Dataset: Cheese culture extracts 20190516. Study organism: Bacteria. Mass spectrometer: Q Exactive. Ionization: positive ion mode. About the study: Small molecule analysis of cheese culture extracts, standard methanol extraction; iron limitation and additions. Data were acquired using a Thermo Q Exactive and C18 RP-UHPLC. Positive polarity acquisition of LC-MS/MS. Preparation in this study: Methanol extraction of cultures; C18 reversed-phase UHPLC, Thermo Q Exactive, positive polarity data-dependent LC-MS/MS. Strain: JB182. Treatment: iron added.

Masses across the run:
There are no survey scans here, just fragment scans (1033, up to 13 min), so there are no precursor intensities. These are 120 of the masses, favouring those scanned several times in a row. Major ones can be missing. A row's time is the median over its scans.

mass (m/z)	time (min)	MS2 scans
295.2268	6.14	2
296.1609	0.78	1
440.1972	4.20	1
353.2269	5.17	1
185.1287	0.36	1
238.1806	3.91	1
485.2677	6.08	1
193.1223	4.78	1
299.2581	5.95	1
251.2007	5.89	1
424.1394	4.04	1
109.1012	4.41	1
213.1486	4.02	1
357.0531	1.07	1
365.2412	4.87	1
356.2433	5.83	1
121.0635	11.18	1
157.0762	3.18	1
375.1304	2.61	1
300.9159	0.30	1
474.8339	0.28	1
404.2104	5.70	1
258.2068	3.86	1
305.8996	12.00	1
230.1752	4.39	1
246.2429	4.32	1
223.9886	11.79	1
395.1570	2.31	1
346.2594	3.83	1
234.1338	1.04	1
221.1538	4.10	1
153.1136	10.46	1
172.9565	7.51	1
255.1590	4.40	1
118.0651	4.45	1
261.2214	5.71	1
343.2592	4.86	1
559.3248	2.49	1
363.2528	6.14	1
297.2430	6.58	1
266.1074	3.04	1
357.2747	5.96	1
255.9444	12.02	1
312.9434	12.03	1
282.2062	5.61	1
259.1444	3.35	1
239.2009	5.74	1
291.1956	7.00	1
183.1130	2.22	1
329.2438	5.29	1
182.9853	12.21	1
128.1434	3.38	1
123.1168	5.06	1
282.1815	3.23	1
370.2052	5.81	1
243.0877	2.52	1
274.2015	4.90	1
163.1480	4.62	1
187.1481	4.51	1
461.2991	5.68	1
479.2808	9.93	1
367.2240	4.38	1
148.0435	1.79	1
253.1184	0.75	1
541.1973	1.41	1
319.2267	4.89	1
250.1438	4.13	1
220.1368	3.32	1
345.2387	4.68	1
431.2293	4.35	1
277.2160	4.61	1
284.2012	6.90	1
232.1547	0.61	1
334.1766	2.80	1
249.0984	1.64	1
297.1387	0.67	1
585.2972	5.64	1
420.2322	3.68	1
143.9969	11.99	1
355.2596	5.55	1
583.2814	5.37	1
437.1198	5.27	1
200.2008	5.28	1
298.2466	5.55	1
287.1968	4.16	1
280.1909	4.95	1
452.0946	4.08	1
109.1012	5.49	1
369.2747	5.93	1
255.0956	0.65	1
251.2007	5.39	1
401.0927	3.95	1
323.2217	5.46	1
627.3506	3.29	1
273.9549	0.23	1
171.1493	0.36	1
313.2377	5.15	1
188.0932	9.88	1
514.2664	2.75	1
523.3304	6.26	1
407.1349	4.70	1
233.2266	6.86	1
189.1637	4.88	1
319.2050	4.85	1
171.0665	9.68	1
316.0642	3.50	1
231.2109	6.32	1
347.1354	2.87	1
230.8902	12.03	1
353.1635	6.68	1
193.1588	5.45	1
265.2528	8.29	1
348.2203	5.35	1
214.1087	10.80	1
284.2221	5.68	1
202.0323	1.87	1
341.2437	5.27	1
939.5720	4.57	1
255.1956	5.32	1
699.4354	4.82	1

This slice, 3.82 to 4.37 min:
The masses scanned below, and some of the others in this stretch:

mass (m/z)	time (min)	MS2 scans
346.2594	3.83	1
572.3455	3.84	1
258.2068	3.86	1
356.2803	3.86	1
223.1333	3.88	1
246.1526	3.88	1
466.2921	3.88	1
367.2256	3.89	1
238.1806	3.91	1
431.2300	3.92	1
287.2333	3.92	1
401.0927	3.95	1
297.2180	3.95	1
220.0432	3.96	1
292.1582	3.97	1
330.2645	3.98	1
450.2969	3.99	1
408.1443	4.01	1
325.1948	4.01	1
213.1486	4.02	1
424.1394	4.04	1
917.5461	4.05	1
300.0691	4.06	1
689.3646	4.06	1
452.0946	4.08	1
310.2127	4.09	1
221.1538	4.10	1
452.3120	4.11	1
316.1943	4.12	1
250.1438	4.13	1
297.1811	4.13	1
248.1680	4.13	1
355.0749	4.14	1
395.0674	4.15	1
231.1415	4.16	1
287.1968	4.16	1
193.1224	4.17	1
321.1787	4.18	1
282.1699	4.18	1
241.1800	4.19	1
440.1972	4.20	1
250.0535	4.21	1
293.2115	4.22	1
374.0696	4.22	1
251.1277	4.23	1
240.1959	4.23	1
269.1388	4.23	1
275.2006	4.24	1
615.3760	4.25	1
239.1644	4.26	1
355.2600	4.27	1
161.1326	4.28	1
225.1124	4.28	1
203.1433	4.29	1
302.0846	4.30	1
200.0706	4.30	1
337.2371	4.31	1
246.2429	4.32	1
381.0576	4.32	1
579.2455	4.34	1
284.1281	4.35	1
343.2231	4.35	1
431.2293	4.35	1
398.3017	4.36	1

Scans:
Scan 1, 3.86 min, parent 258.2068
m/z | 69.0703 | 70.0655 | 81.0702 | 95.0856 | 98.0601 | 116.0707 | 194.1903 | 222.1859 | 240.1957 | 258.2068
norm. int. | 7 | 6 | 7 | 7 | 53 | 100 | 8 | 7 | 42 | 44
C14H28NO3+; most likely C14H27NO3 as [M+H]+. No structure assigned.
Annotated peaks:
- 258.2068 = C14H28NO3+ precursor
- 240.1957 = C14H26NO2+ (loss of H2O)
- 222.1859 = C14H24NO+ (loss of 2 H2O)
- 194.1903 = C13H24N+ (loss of CH2O2 + H2O)
- 116.0707 = C5H10NO2+ (loss of C9H18O)
- 98.0601 = C5H8NO+ (loss of C9H20O2)
- 95.0856 = C7H11+ (loss of C7H17NO3)
- 81.0702 = C6H9+ (loss of C8H19NO3)
- 70.0655 = C4H8N+ (loss of C10H20O3)
- 69.0703 = C5H9+ (loss of C9H19NO3)

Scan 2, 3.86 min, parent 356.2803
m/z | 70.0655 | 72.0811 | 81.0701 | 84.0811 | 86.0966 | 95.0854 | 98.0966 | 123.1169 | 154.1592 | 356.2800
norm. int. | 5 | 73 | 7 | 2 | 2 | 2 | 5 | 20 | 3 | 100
Ion formula C20H38NO4+; adduct and structure open. Likely class: Fatty Acyls.
Annotated peaks:
- 356.2800 = C20H38NO4+ precursor
- 154.1592 = C10H20N+
- 123.1169 = C9H15+
- 98.0966 = C6H12N+
- 81.0701 = C6H9+
- 72.0811 = C4H10N+
- 70.0655 = C4H8N+

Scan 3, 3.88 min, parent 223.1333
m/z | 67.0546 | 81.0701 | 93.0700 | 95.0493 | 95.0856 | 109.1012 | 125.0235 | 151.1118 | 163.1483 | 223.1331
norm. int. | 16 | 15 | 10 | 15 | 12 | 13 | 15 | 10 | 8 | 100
Level 4: C13H19O3+.
Annotated peaks:
- 223.1331 = C13H19O3+ precursor
- 151.1118 = C10H15O+ (loss of C3H4O2)
- 125.0235 = C6H5O3+ (loss of C7H14)
- 109.1012 = C8H13+ (loss of C5H6O3)
- 95.0856 = C7H11+ (loss of C6H8O3)
- 95.0493 = C6H7O+ (loss of C7H12O2)
- 93.0700 = C7H9+ (loss of C6H10O3)
- 81.0701 = C6H9+ (loss of C7H10O3)
- 67.0546 = C5H7+ (loss of C8H12O3)

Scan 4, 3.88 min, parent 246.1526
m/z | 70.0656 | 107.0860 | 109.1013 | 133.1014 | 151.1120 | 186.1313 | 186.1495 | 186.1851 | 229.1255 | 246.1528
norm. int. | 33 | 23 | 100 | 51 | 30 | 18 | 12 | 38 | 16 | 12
C12H24NO2S+; most likely C12H23NO2S as [M+H]+. No structure assigned.
Annotated peaks:
- 246.1528 = C12H24NO2S+ precursor
- 229.1255 = C12H21O2S+ (loss of NH3)
- 186.1851 = C11H24NO+ (loss of COS)
- 186.1495 = C10H20NO2+ (loss of C2H4S)
- 186.1313 = C10H20NS+ (loss of C2H4O2)
- 151.1120 = C10H15O+
- 133.1014 = C10H13+
- 109.1013 = C8H13+ (loss of C4H11NO2S)
- 107.0860 = C8H11+
- 70.0656 = C4H8N+ (loss of C8H16O2S)

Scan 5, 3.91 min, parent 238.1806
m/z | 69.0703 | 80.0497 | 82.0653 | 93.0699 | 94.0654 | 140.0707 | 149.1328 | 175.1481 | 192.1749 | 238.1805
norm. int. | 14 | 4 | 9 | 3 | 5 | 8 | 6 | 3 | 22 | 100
Ion formula C14H24NO2+; adduct and structure open.
Annotated peaks:
- 238.1805 = C14H24NO2+ precursor
- 192.1749 = C13H22N+ (loss of CH2O2)
- 175.1481 = C13H19+ (loss of CH5NO2)
- 149.1328 = C11H17+ (loss of C3H7NO2)
- 140.0707 = C7H10NO2+ (loss of C7H14)
- 94.0654 = C6H8N+ (loss of C8H16O2)
- 93.0699 = C7H9+ (loss of C7H15NO2)
- 82.0653 = C5H8N+ (loss of C9H16O2)
- 80.0497 = C5H6N+ (loss of C9H18O2)
- 69.0703 = C5H9+ (loss of C9H15NO2)

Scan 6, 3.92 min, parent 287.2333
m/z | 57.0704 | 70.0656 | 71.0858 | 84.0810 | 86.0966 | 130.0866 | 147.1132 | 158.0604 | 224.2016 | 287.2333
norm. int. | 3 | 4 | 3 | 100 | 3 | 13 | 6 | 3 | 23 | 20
C15H31N2O3+; most likely C15H30N2O3 as [M+H]+. No structure assigned. Likely class: Carboxylic acids and derivatives.
Annotated peaks:
- 287.2333 = C15H31N2O3+ precursor
- 224.2016 = C14H26NO+ (loss of CH5NO2)
- 147.1132 = C6H15N2O2+ (loss of C9H16O)
- 130.0866 = C6H12NO2+ (loss of C9H19NO)
- 84.0810 = C5H10N+
- 70.0656 = C4H8N+
Candidates for C15H30N2O3 [M+H]+, with the chance of each:
- 10% 2-amino-6-(nonanoylamino)hexanoic acid, CCCCCCCCC(=O)NCCCCC(N)C(=O)O (in silico)
- 6% CC(C)CCCCCC(=O)NC(CCCCN)C(=O)O (in silico)
- 4% Lys-C9:0, CCCCCCCCC(=O)NC(CCCCN)C(=O)O (in silico)
- 80% other

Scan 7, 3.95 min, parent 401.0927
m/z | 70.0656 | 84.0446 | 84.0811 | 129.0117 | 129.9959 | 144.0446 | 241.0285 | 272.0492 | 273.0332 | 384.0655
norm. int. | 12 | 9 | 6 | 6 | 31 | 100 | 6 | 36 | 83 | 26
C18H17N4O5S+; most likely C18H16N4O5S as [M+H]+. No structure assigned. Likely class: Carboxylic acids and derivatives.
Annotated peaks:
- 384.0655 = C18H14N3O5S+ (loss of NH3)
- 273.0332 = C13H9N2O3S+ (loss of C5H8N2O2)
- 272.0492 = C13H10N3O2S+ (loss of C5H7NO3)
- 144.0446 = C9H6NO+
- 129.9959 = C4H4NO2S+
- 129.0117 = C4H5N2OS+
- 84.0811 = C5H10N+
- 84.0446 = C4H6NO+
- 70.0656 = C4H8N+
Candidates for C18H16N4O5S [M+H]+, with the chance of each:
- 22% NC(=O)CCC(NC(=O)c1csc(C(=O)c2c[nH]c3ccccc23)n1)C(=O)O (in silico)
- 78% other

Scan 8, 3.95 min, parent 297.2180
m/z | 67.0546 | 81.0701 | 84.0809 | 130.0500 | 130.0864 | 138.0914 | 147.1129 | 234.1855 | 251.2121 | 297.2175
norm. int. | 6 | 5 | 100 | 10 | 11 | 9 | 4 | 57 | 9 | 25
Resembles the [M+H]+ spectrum of FA 11:1 amide of lysine (m/z 313.2486); the precursor differs by -CH4. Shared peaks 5, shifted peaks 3. That gives C16H28N2O3 ([M+H]+). Treat the relationship as a lead only.
Annotated peaks:
- 297.2175 = C16H29N2O3+ precursor
- 234.1855 = C15H24NO+ (loss of CH5NO2)
- 147.1129 = C6H15N2O2+ (loss of C10H14O)
- 130.0864 = C6H12NO2+ (loss of C10H17NO)
- 84.0809 = C5H10N+
- 81.0701 = C6H9+
- 67.0546 = C5H7+

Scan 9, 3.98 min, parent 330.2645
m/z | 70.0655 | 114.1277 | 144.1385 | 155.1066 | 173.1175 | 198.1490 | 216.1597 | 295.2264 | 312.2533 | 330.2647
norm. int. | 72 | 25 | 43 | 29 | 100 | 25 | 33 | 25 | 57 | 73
Ion formula C18H36NO4+; adduct and structure open.
Annotated peaks:
- 330.2647 = C18H36NO4+ precursor
- 312.2533 = C18H34NO3+ (loss of H2O)
- 295.2264 = C18H31O3+ (loss of H2O + NH3)
- 216.1597 = C11H22NO3+ (loss of C7H14O)
- 198.1490 = C11H20NO2+ (loss of C7H16O2)
- 173.1175 = C9H17O3+ (loss of C9H19NO)
- 155.1066 = C9H15O2+ (loss of C9H21NO2)
- 144.1385 = C8H18NO+ (loss of C10H18O3)
- 114.1277 = C7H16N+
- 70.0655 = C4H8N+

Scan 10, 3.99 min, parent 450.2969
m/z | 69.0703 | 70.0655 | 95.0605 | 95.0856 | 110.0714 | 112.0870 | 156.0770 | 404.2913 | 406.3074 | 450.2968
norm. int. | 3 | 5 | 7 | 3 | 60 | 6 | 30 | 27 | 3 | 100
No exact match. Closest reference: FA 18:3 amide of histidine ([M+H]+ 416.2908), shifted by +34.0055 (+H2O2). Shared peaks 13, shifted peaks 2. Likely C24H39N3O5, observed as [M+H]+. The formula is firmer than the structure.
Annotated peaks:
- 450.2968 = C24H40N3O5+ precursor
- 404.2913 = C23H38N3O3+ (loss of CH2O2)
- 156.0770 = C6H10N3O2+
- 112.0870 = C5H10N3+
- 110.0714 = C5H8N3+
- 95.0856 = C7H11+
- 95.0605 = C5H7N2+
- 69.0703 = C5H9+

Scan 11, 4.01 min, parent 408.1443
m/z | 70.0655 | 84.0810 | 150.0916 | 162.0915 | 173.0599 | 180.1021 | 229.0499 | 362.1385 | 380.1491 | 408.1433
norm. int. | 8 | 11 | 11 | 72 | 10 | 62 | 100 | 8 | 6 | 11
Best ion formula, uncertain: C23H22NO6+.
Annotated peaks:
- 408.1433 = C23H22NO6+ precursor
- 380.1491 = C22H22NO5+ (loss of CO)
- 362.1385 = C22H20NO4+ (loss of CH2O2)
- 229.0499 = C13H9O4+ (loss of C10H13NO2)
- 180.1021 = C10H14NO2+
- 173.0599 = C11H9O2+
- 162.0915 = C10H12NO+
- 150.0916 = C9H12NO+
- 84.0810 = C5H10N+
- 70.0655 = C4H8N+

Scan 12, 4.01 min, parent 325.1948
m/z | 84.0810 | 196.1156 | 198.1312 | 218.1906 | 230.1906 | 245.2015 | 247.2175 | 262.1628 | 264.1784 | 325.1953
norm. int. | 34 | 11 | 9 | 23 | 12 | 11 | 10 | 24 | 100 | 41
Level 4: C17H28N2O2S | [M+H]+.
Annotated peaks:
- 325.1953 = C17H29N2O2S+ precursor
- 264.1784 = C16H26NS+ (loss of CH3NO2)
- 262.1628 = C16H24NS+ (loss of CH5NO2)
- 247.2175 = C16H27N2+ (loss of CH2O2S)
- 245.2015 = C16H25N2+ (loss of CH4O2S)
- 230.1906 = C16H24N+ (loss of CH5NO2S)
- 218.1906 = C15H24N+ (loss of C2H5NO2S)
- 198.1312 = C11H20NS+ (loss of C6H9NO2)
- 196.1156 = C11H18NS+ (loss of C6H11NO2)
- 84.0810 = C5H10N+

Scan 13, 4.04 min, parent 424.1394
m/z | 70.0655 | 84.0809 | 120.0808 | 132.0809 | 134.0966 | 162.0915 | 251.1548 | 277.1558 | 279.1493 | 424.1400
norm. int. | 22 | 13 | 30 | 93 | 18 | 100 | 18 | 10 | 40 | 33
Fragments with one fitting formula: 134.0966 C9H12N+, 132.0809 C9H10N+, 120.0808 C8H10N+, 84.0809 C5H10N+, 70.0655 C4H8N+. Commonly read as 120.0808 (phenylalanine immonium), 70.0655 (proline immonium), though other structures fit.

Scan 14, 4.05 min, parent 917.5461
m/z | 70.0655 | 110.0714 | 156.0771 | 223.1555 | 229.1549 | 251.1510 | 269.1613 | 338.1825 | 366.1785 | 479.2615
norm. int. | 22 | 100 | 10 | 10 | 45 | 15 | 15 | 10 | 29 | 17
Fragments with one fitting formula: 156.0771 C6H10N3O2+, 110.0714 C5H8N3+, 70.0655 C4H8N+. Commonly read as 110.0714 (histidine immonium), 70.0655 (proline immonium), though other structures fit.

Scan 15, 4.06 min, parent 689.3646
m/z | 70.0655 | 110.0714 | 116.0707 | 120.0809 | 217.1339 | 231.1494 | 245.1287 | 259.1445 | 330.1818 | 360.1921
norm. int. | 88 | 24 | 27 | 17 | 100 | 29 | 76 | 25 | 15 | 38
Fragments with one fitting formula: 120.0809 C8H10N+, 116.0707 C5H10NO2+, 110.0714 C5H8N3+, 70.0655 C4H8N+. Commonly read as 120.0809 (phenylalanine immonium), 110.0714 (histidine immonium), 70.0655 (proline immonium), though other structures fit.

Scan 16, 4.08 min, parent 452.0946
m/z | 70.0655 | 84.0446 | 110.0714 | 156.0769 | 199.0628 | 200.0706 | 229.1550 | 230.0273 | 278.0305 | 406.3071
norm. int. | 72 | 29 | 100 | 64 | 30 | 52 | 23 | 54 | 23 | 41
Ranked ion formulas (unconfirmed): C19H22N3O6S2+, score 0.78. The first would be C19H21N3O6S2 as [M+H]+. If C19H22N3O6S2+: peaks explained: 278.0305 C13H12NO2S2+, 156.0769 C6H10N3O2+, 110.0714 C5H8N3+, 84.0446 C4H6NO+, 70.0655 C4H8N+.

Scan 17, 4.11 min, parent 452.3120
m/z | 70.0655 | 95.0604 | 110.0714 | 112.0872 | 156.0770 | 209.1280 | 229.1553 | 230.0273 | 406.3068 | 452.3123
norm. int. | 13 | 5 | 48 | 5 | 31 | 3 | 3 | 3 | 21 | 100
C24H42N3O5+; most likely C24H41N3O5 as [M+H]+. No structure assigned. Likely class: Carboxylic acids and derivatives.
Annotated peaks:
- 452.3123 = C24H42N3O5+ precursor
- 406.3068 = C23H40N3O3+ (loss of CH2O2)
- 229.1553 = C11H21N2O3+
- 209.1280 = C11H17N2O2+
- 156.0770 = C6H10N3O2+
- 112.0872 = C5H10N3+
- 110.0714 = C5H8N3+
- 95.0604 = C5H7N2+
- 70.0655 = C4H8N+
Candidates for C24H41N3O5 [M+H]+, with the chance of each:
- 12% O=C(O)CCCCCCCCCCCCCCCCC(=O)NC(Cc1cnc[nH]1)C(=O)O (in silico)
- 4% O=C(CCCCCCCC1OC1CCCCCCCCO)NC(Cc1cnc[nH]1)C(=O)O (in silico)
- 84% other

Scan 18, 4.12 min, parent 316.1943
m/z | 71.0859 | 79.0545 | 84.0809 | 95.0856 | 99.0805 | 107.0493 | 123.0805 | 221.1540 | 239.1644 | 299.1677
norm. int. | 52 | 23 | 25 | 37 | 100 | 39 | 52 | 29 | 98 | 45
Best ion formula, uncertain: C16H30NO3S+.
Annotated peaks:
- 299.1677 = C16H27O3S+ (loss of NH3)
- 239.1644 = C14H23O3+ (loss of C2H7NS)
- 221.1540 = C14H21O2+
- 123.0805 = C8H11O+ (loss of C8H19NO2S)
- 107.0493 = C7H7O+
- 99.0805 = C6H11O+
- 95.0856 = C7H11+
- 84.0809 = C5H10N+
- 79.0545 = C6H7+
- 71.0859 = C5H11+

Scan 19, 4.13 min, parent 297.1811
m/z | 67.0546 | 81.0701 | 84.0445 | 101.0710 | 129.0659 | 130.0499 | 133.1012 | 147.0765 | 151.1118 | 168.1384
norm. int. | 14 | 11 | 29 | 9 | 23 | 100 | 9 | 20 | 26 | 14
C15H25N2O4+; most likely C15H24N2O4 as [M+H]+. No structure assigned. Likely class: Carboxylic acids and derivatives.
Annotated peaks:
- 168.1384 = C10H18NO+ (loss of C5H7NO3)
- 151.1118 = C10H15O+ (loss of C5H10N2O3)
- 147.0765 = C5H11N2O3+ (loss of C10H14O)
- 133.1012 = C10H13+ (loss of C5H12N2O4)
- 130.0499 = C5H8NO3+ (loss of C10H17NO)
- 129.0659 = C5H9N2O2+ (loss of C10H16O2)
- 101.0710 = C4H9N2O+ (loss of C11H16O3)
- 84.0445 = C4H6NO+
- 81.0701 = C6H9+
- 67.0546 = C5H7+

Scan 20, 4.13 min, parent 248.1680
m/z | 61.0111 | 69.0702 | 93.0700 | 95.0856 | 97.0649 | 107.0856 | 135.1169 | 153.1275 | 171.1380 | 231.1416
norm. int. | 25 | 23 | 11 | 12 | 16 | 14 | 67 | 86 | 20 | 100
Ion formula C12H26NO2S+; adduct and structure open.
Annotated peaks:
- 231.1416 = C12H23O2S+ (loss of NH3)
- 171.1380 = C10H19O2+ (loss of C2H7NS)
- 153.1275 = C10H17O+
- 135.1169 = C10H15+
- 107.0856 = C8H11+
- 97.0649 = C6H9O+
- 95.0856 = C7H11+
- 93.0700 = C7H9+
- 69.0702 = C5H9+ (loss of C7H17NO2S)
- 61.0111 = C2H5S+ (loss of C10H21NO2)

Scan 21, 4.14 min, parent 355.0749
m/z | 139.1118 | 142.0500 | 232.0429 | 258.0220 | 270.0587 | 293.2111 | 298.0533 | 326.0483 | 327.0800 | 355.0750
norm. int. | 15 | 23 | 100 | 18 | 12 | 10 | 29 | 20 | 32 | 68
C18H15N2O4S+; most likely C18H14N2O4S as [M+H]+. No structure assigned.
Annotated peaks:
- 355.0750 = C18H15N2O4S+ precursor
- 327.0800 = C17H15N2O3S+ (loss of CO)
- 326.0483 = C17H12NO4S+ (loss of CH3N)
- 298.0533 = C16H12NO3S+ (loss of C2H3NO)
- 270.0587 = C15H12NO2S+ (loss of C3H3NO2)
- 258.0220 = C13H8NO3S+ (loss of C5H7NO)
- 232.0429 = C12H10NO2S+ (loss of C6H5NO2)
- 142.0500 = C6H8NO3+

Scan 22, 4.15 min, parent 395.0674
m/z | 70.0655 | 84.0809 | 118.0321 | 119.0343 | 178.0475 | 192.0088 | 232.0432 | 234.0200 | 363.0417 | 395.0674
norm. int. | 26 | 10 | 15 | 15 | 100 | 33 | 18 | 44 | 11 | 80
Ranked ion formulas (unconfirmed): C18H16N2NaO5S+, score 0.25. Precursor loses CH4O to 363.0417. Fragments with one fitting formula: 119.0343 C4H7O4+, 84.0809 C5H10N+, 70.0655 C4H8N+. Commonly read as 70.0655 (proline immonium), though other structures fit.

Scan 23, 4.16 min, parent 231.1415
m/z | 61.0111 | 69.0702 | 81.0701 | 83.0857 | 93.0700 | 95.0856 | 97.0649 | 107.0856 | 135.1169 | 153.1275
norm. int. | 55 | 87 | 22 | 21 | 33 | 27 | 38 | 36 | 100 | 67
Ion formula C12H23O2S+; adduct and structure open.
Annotated peaks:
- 153.1275 = C10H17O+ (loss of C2H6OS)
- 135.1169 = C10H15+
- 107.0856 = C8H11+
- 97.0649 = C6H9O+ (loss of C6H14OS)
- 95.0856 = C7H11+ (loss of C5H12O2S)
- 93.0700 = C7H9+
- 83.0857 = C6H11+ (loss of C6H12O2S)
- 81.0701 = C6H9+ (loss of C6H14O2S)
- 69.0702 = C5H9+ (loss of C7H14O2S)
- 61.0111 = C2H5S+ (loss of C10H18O2)

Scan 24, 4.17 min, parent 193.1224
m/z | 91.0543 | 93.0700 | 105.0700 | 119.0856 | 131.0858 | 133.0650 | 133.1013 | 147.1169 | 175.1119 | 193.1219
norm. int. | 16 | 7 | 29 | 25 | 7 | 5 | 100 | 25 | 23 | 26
Ion formula C12H17O2+; adduct and structure open.
Annotated peaks:
- 193.1219 = C12H17O2+ precursor
- 175.1119 = C12H15O+ (loss of H2O)
- 147.1169 = C11H15+ (loss of CH2O2)
- 133.1013 = C10H13+ (loss of C2H4O2)
- 133.0650 = C9H9O+ (loss of C3H8O)
- 131.0858 = C10H11+ (loss of C2H6O2)
- 119.0856 = C9H11+ (loss of C3H6O2)
- 105.0700 = C8H9+ (loss of C4H8O2)
- 93.0700 = C7H9+ (loss of C5H8O2)
- 91.0543 = C7H7+ (loss of C5H10O2)

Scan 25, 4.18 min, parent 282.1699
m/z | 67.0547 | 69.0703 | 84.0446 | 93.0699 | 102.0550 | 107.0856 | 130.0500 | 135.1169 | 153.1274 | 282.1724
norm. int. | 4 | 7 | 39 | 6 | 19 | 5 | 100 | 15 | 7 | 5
A weak lead: FA 10:1 amide of glutamic acid, C15H25NO5, [M+H-H2O]+.
Annotated peaks:
- 282.1724 = C15H24NO4+ precursor
- 153.1274 = C10H17O+ (loss of C5H7NO3)
- 135.1169 = C10H15+ (loss of C5H9NO4)
- 130.0500 = C5H8NO3+ (loss of C10H16O)
- 107.0856 = C8H11+ (loss of C7H13NO4)
- 102.0550 = C4H8NO2+ (loss of C11H16O2)
- 93.0699 = C7H9+ (loss of C8H15NO4)
- 84.0446 = C4H6NO+ (loss of C11H18O3)
- 69.0703 = C5H9+
- 67.0547 = C5H7+

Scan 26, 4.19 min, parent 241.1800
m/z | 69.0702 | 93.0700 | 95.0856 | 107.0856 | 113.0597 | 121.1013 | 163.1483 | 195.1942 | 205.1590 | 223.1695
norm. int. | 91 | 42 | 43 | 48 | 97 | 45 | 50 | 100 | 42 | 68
Precursor loses H2O to 223.1695, 2 H2O to 205.1590. Fragments with one fitting formula: 163.1483 C12H19+, 121.1013 C9H13+, 113.0597 C6H9O2+, 107.0856 C8H11+, 95.0856 C7H11+, 93.0700 C7H9+, 69.0702 C5H9+.

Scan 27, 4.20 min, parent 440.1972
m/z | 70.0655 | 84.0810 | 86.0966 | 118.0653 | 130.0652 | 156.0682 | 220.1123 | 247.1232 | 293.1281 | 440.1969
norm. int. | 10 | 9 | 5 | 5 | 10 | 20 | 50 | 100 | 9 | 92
Best ion formula, uncertain: C27H26N3O3+.
Annotated peaks:
- 440.1969 = C27H26N3O3+ precursor
- 293.1281 = C18H17N2O2+ (loss of C9H9NO)
- 247.1232 = C17H15N2+ (loss of C10H11NO3)
- 220.1123 = C16H14N+
- 156.0682 = C10H8N2+•
- 130.0652 = C9H8N+
- 118.0653 = C8H8N+
- 86.0966 = C5H12N+
- 84.0810 = C5H10N+
- 70.0655 = C4H8N+
Candidates for C27H25N3O3 [M+H]+, with the chance of each:
- 16% O=C(O)C(Cc1ccccc1)NC(=O)C1Cc2c([nH]c3ccccc23)C(c2ccccc2)N1 (in silico)
- 84% other

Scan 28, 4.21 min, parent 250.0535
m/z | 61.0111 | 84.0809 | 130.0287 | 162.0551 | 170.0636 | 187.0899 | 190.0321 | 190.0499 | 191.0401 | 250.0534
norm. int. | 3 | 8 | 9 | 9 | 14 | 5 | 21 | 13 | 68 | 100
Best ion formula, uncertain: C12H12NO3S+.
Annotated peaks:
- 250.0534 = C12H12NO3S+ precursor
- 191.0401 = C10H9NOS+•
- 190.0499 = C10H8NO3+ (loss of C2H4S)
- 190.0321 = C10H8NOS+ (loss of C2H4O2)
- 162.0551 = C9H8NO2+ (loss of C3H4OS)
- 61.0111 = C2H5S+ (loss of C10H7NO3)
Candidates for C12H11NO3S [M+H]+, with the chance of each:
- 16% COC(=O)C12SCCN1C(=O)c1ccccc12 (in silico)
- 84% other

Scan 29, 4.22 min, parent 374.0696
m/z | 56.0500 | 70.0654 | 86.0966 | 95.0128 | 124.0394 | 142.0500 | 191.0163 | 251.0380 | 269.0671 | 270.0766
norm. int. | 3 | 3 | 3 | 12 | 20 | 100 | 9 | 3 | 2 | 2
Ranked ion formulas (unconfirmed): C18H16NO6S+, score 0.87. The first would be C18H15NO6S as [M+H]+. If C18H16NO6S+: peaks explained: 191.0163 C10H7O2S+, 142.0500 C6H8NO3+, 124.0394 C6H6NO2+, 95.0128 C5H3O2+.

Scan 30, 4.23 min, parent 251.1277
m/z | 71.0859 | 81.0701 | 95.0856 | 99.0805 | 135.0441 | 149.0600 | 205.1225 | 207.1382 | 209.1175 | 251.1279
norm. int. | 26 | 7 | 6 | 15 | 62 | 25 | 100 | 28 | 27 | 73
Ion formula C14H19O4+; adduct and structure open.
Annotated peaks:
- 251.1279 = C14H19O4+ precursor
- 209.1175 = C12H17O3+ (loss of C2H2O)
- 207.1382 = C13H19O2+ (loss of CO2)
- 205.1225 = C13H17O2+ (loss of CH2O2)
- 149.0600 = C9H9O2+ (loss of C5H10O2)
- 135.0441 = C8H7O2+ (loss of C6H12O2)
- 99.0805 = C6H11O+ (loss of C8H8O3)
- 95.0856 = C7H11+ (loss of C7H8O4)
- 81.0701 = C6H9+ (loss of C8H10O4)
- 71.0859 = C5H11+ (loss of C9H8O4)

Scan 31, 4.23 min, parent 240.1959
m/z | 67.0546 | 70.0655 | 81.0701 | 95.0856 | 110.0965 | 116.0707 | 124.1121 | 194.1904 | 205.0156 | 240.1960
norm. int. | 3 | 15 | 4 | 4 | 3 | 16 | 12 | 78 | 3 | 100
Level 3: related to the [M+H]+ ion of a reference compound, CCC(C)C(NCC(C)CCC=C(C)C)C(=O)O, with -CH4 (-16.0313 Da). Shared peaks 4, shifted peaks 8. Ion C14H26NO2+, neutral C14H25NO2. The scaffold is a hypothesis.
Annotated peaks:
- 240.1960 = C14H26NO2+ precursor
- 194.1904 = C13H24N+ (loss of CH2O2)
- 116.0707 = C5H10NO2+ (loss of C9H16)
- 95.0856 = C7H11+ (loss of C7H15NO2)
- 81.0701 = C6H9+ (loss of C8H17NO2)
- 70.0655 = C4H8N+ (loss of C10H18O2)
- 67.0546 = C5H7+ (loss of C9H19NO2)

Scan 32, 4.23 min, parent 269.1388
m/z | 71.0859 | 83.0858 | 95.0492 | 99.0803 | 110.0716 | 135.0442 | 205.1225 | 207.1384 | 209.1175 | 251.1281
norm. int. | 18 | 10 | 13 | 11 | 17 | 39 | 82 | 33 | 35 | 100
Ion formula C14H21O5+; adduct and structure open.
Annotated peaks:
- 251.1281 = C14H19O4+ (loss of H2O)
- 209.1175 = C12H17O3+ (loss of C2H4O2)
- 207.1384 = C13H19O2+ (loss of CH2O3)
- 205.1225 = C13H17O2+ (loss of CH2O2 + H2O)
- 135.0442 = C8H7O2+ (loss of C6H14O3)
- 99.0803 = C6H11O+ (loss of C8H10O4)
- 95.0492 = C6H7O+ (loss of C8H14O4)
- 83.0858 = C6H11+ (loss of C8H10O5)
- 71.0859 = C5H11+ (loss of C9H10O5)

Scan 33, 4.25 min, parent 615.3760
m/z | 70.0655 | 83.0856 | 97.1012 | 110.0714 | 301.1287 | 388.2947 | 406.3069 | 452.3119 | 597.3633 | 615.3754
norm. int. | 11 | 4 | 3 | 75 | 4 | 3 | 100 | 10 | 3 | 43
C33H51N4O7+; most likely C33H50N4O7 as [M+H]+. No structure assigned. Likely class: Carboxylic acids and derivatives.
Annotated peaks:
- 615.3754 = C33H51N4O7+ precursor
- 452.3119 = C24H42N3O5+ (loss of C9H9NO2)
- 406.3069 = C23H40N3O3+
- 110.0714 = C5H8N3+
- 70.0655 = C4H8N+
Candidates for C33H50N4O7 [M+H]+, with the chance of each:
- 17% O=C(O)CCCCCCCCCCCCCCCCC(=O)NC(Cc1cnc[nH]1)C(=O)NC(Cc1ccc(O)cc1)C(=O)O (in silico)
- 83% other

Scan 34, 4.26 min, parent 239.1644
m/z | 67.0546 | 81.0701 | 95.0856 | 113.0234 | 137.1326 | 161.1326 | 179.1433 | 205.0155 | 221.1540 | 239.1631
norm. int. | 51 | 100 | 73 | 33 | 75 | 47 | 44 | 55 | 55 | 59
Ion formula C14H23O3+; adduct and structure open. A better scan would help confirm this.
Annotated peaks:
- 239.1631 = C14H23O3+ precursor
- 221.1540 = C14H21O2+ (loss of H2O)
- 179.1433 = C12H19O+ (loss of C2H4O2)
- 161.1326 = C12H17+ (loss of C2H6O3)
- 137.1326 = C10H17+ (loss of C4H6O3)
- 113.0234 = C5H5O3+ (loss of C9H18)
- 95.0856 = C7H11+ (loss of C7H12O3)
- 81.0701 = C6H9+ (loss of C8H14O3)
- 67.0546 = C5H7+ (loss of C9H16O3)

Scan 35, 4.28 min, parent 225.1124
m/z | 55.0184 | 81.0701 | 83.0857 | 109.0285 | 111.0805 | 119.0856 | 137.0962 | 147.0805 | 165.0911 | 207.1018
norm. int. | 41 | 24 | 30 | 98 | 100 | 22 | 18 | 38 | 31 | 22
Ion formula C12H17O4+; adduct and structure open.
Annotated peaks:
- 207.1018 = C12H15O3+ (loss of H2O)
- 165.0911 = C10H13O2+ (loss of C2H4O2)
- 147.0805 = C10H11O+ (loss of C2H6O3)
- 137.0962 = C9H13O+ (loss of C3H4O3)
- 119.0856 = C9H11+ (loss of C3H6O4)
- 111.0805 = C7H11O+ (loss of C5H6O3)
- 109.0285 = C6H5O2+ (loss of C6H12O2)
- 83.0857 = C6H11+ (loss of C6H6O4)
- 81.0701 = C6H9+ (loss of C6H8O4)
- 55.0184 = C3H3O+ (loss of C9H14O3)

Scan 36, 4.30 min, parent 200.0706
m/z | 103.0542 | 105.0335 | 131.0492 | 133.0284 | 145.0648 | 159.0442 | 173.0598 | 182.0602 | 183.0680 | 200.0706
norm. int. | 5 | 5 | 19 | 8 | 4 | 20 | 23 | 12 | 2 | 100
Ion formula C12H10NO2+; adduct and structure open.
Annotated peaks:
- 200.0706 = C12H10NO2+ precursor
- 182.0602 = C12H8NO+ (loss of H2O)
- 173.0598 = C11H9O2+ (loss of HCN)
- 159.0442 = C10H7O2+ (loss of C2H3N)
- 145.0648 = C10H9O+ (loss of C2HNO)
- 133.0284 = C8H5O2+ (loss of C4H5N)
- 131.0492 = C9H7O+ (loss of C3H3NO)
- 105.0335 = C7H5O+ (loss of C5H5NO)
- 103.0542 = C8H7+ (loss of C4H3NO2)

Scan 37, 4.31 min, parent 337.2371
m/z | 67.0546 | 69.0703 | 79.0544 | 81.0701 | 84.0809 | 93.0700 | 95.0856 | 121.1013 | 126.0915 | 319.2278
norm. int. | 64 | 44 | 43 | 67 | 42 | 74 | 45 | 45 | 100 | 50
Precursor loses H2O to 319.2278. Fragments with one fitting formula: 126.0915 C7H12NO+, 121.1013 C9H13+, 95.0856 C7H11+, 93.0700 C7H9+, 84.0809 C5H10N+, 81.0701 C6H9+, 79.0544 C6H7+, 69.0703 C5H9+, 67.0546 C5H7+. Commonly read as 84.0809 (lysine or pipecolate immonium), though other structures fit.

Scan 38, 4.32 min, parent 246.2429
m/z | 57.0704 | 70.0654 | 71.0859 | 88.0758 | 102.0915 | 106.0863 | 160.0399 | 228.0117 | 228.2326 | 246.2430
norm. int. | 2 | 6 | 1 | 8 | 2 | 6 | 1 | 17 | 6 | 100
C14H32NO2+; most likely C14H31NO2 as [M+H]+. No structure assigned.
Annotated peaks:
- 246.2430 = C14H32NO2+ precursor
- 228.2326 = C14H30NO+ (loss of H2O)
- 106.0863 = C4H12NO2+ (loss of C10H20)
- 102.0915 = C5H12NO+ (loss of C9H20O)
- 88.0758 = C4H10NO+ (loss of C10H22O)
- 71.0859 = C5H11+ (loss of C9H21NO2)
- 70.0654 = C4H8N+
- 57.0704 = C4H9+ (loss of C10H23NO2)
Candidates, with the chance of each:
- 29% 2-[decyl(2-hydroxyethyl)amino]ethanol, CCCCCCCCCCN(CCO)CCO as [M+H]+
- 25% Myristic acid, CCCCCCCCCCCCCC(=O)O as [M+NH4]+
- 46% other

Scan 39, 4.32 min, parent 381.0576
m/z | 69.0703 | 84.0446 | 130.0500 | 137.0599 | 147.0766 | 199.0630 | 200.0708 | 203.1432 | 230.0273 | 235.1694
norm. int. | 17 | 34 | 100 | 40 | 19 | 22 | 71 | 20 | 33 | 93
Fragments with one fitting formula: 147.0766 C5H11N2O3+, 137.0599 C8H9O2+, 130.0500 C5H8NO3+, 84.0446 C4H6NO+, 69.0703 C5H9+. Commonly read as 84.0446 (glutamate or glutamine fragment), though other structures fit.

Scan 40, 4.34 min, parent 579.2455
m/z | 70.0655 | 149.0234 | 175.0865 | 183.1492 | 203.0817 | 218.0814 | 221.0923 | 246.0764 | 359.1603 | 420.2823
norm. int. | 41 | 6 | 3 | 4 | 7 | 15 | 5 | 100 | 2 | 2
Ranked ion formulas (unconfirmed): C30H35N4O8+, score 0.16. Fragments with one fitting formula: 70.0655 C4H8N+. Commonly read as 70.0655 (proline immonium), though other structures fit.

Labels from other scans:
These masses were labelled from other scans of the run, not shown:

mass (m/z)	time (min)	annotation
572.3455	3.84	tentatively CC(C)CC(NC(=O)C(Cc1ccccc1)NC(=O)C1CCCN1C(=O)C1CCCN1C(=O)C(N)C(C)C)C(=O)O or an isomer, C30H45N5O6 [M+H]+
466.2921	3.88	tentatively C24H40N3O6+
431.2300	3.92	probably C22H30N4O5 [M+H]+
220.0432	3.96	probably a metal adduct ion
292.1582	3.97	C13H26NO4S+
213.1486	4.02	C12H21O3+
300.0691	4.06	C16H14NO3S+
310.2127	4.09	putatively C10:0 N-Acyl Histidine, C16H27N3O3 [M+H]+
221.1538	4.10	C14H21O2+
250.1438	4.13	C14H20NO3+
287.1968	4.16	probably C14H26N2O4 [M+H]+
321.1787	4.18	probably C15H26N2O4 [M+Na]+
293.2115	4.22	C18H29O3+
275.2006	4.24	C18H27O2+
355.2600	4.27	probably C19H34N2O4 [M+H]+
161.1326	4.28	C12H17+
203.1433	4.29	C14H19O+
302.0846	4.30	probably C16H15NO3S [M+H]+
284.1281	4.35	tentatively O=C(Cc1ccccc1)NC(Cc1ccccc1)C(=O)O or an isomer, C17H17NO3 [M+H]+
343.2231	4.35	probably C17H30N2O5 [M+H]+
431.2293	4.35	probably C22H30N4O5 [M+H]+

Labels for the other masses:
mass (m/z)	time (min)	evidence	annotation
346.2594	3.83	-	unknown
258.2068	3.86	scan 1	probably C14H27NO3 [M+H]+
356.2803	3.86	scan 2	C20H38NO4+
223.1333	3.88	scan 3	C13H19O3+
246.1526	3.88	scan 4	probably C12H23NO2S [M+H]+
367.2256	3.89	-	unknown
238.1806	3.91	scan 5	C14H24NO2+
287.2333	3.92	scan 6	probably C15H30N2O3 [M+H]+
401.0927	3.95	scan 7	probably C18H16N4O5S [M+H]+
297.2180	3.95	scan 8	probably C16H28N2O3 [M+H]+
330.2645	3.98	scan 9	C18H36NO4+
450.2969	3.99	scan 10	probably C24H39N3O5 [M+H]+
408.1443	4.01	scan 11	tentatively C23H22NO6+
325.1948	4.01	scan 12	probably C17H28N2O2S [M+H]+
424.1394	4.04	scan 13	unknown
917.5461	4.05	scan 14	unknown
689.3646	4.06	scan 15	unknown
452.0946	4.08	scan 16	unknown
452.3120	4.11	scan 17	probably C24H41N3O5 [M+H]+
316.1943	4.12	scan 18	tentatively C16H30NO3S+
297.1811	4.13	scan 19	probably C15H24N2O4 [M+H]+
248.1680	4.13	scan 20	C12H26NO2S+
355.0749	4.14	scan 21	probably C18H14N2O4S [M+H]+
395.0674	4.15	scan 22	unknown
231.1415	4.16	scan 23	C12H23O2S+
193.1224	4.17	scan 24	C12H17O2+
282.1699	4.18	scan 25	tentatively FA 10:1 amide of glutamic acid, C15H25NO5 [M+H-H2O]+
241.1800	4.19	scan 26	unknown
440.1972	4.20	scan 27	tentatively C27H26N3O3+
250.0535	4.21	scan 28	tentatively C12H12NO3S+
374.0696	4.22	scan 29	unknown
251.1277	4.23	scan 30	C14H19O4+
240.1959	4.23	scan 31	probably C14H25NO2 [M+H]+
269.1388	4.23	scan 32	C14H21O5+
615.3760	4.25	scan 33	probably C33H50N4O7 [M+H]+
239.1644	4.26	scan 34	probably C14H23O3+
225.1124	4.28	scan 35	C12H17O4+
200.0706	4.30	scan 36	C12H10NO2+
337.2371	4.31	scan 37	unknown
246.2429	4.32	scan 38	probably C14H31NO2 [M+H]+
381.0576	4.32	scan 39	unknown
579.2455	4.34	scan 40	unknown
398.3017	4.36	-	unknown